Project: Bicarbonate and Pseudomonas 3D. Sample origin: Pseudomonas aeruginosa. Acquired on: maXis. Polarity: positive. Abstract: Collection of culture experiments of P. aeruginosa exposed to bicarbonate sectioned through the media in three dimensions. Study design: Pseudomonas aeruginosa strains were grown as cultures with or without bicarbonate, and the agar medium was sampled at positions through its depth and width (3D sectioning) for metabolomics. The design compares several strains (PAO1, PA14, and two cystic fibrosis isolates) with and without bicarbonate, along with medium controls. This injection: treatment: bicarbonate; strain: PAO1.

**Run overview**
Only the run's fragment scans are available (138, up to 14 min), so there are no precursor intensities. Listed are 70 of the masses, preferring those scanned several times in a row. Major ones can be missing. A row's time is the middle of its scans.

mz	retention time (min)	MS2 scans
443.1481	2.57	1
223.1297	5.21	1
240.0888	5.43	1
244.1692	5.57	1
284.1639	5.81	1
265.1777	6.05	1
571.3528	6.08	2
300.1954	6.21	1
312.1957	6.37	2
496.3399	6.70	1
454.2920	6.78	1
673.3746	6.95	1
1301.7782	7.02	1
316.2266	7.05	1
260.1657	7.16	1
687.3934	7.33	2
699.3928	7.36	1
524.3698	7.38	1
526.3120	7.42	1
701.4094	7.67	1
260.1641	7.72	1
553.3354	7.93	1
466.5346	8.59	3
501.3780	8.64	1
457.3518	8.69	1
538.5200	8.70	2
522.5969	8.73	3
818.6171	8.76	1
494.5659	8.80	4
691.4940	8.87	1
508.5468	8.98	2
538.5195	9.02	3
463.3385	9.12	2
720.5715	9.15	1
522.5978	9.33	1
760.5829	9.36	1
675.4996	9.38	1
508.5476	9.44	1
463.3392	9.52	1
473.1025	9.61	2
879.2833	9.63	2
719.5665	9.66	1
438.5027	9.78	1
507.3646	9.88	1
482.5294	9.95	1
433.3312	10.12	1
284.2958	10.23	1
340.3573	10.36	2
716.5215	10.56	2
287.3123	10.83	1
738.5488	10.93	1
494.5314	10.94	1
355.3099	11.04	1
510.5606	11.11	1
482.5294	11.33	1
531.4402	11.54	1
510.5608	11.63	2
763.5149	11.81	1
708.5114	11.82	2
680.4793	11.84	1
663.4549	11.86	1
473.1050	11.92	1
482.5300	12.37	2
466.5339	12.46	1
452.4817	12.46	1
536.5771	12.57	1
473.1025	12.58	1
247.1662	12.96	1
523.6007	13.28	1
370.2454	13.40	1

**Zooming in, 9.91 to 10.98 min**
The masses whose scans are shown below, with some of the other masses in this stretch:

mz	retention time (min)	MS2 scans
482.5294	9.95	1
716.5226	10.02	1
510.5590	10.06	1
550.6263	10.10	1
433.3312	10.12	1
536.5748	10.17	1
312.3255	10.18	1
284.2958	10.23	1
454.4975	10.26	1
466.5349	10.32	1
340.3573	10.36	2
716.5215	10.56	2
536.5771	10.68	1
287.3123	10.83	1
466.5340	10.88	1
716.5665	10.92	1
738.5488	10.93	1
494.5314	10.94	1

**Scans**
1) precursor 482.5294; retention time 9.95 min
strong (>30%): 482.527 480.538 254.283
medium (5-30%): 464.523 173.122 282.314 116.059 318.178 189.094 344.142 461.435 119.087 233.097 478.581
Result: The ion is C32H68NO+. A better scan would help confirm this. Some main peaks are unassigned, so the spectrum may be mixed.

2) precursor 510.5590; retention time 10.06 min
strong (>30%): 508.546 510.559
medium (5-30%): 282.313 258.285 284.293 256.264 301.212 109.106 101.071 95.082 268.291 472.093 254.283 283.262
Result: Ion formula probably C34H72NO+. A better scan would help confirm this.

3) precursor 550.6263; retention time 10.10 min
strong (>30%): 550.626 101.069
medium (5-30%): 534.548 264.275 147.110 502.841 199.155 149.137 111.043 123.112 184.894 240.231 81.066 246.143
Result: Ion formula probably C38H80N+. A better scan would help confirm this. Some main peaks are unassigned, so the spectrum may be mixed.

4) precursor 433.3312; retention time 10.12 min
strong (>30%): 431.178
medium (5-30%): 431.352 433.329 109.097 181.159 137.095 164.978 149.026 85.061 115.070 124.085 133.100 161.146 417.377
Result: Ion formula probably C27H45O4+. Some main peaks are unassigned, so the spectrum may be mixed.

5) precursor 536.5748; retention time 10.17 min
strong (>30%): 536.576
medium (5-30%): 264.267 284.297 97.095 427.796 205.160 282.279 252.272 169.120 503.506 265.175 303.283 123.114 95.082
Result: Ion formula probably C36H74NO+. A better scan would help confirm this.

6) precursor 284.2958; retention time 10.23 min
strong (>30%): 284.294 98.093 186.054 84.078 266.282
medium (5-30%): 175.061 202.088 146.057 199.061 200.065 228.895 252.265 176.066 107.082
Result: Ion formula probably C18H38NO+. Some main peaks are unassigned, so the spectrum may be mixed.

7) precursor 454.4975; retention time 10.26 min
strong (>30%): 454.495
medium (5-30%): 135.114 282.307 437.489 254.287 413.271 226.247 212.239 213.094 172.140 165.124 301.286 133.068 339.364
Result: Ion formula probably C30H64NO+. A better scan would help confirm this. Some main peaks are unassigned, so the spectrum may be mixed.

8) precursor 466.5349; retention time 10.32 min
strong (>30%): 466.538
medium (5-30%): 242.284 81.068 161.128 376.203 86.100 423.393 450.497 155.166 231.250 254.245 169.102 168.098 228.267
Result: Ion formula probably C32H68N+.

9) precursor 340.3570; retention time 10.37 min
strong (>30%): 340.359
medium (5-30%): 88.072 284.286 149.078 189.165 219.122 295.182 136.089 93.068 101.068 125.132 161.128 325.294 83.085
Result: Ion formula probably C22H46NO+. A better scan would help confirm this.

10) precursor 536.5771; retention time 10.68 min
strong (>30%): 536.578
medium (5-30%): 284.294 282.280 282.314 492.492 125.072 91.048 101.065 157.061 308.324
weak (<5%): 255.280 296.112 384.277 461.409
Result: Ion formula probably C36H74NO+.

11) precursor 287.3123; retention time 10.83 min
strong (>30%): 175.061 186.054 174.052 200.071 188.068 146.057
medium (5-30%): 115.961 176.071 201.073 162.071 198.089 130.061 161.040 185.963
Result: Not annotated.

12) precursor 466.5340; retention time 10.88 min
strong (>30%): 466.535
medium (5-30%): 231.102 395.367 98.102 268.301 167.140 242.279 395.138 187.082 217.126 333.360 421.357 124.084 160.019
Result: Ion formula probably C32H68N+.

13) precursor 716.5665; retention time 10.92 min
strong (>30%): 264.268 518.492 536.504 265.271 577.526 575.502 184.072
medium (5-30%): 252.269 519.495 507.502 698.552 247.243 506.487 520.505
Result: Losses from the precursor: H2O to 698.552, C6H12O6 to 536.504. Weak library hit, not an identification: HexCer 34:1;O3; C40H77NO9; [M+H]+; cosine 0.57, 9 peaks.

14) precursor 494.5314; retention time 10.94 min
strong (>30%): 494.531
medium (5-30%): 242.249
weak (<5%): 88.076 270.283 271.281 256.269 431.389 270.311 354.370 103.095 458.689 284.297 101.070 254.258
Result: Low-mass fragments fit 101.070 C4H9N2O+, 88.076 C4H10NO+.

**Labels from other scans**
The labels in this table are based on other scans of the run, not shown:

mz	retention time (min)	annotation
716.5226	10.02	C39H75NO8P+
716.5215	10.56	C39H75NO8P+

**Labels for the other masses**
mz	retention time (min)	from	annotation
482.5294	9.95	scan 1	probably C32H68NO+ (the spectrum may be mixed)
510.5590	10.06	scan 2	tentatively C34H72NO+
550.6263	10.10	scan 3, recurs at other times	tentatively C38H80N+ (the spectrum may be mixed) (perhaps background, or a peak's tail)
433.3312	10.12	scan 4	tentatively C27H45O4+ (the spectrum may be mixed)
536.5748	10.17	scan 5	tentatively C36H74NO+
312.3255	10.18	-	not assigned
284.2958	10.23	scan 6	tentatively C18H38NO+ (the spectrum may be mixed)
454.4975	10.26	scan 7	tentatively C30H64NO+ (the spectrum may be mixed)
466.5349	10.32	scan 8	tentatively C32H68N+
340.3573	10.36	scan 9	tentatively C22H46NO+
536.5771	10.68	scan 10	tentatively C36H74NO+
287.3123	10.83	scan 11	not assigned
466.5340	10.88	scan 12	tentatively C32H68N+
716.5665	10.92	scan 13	not assigned
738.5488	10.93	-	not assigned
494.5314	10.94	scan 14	not assigned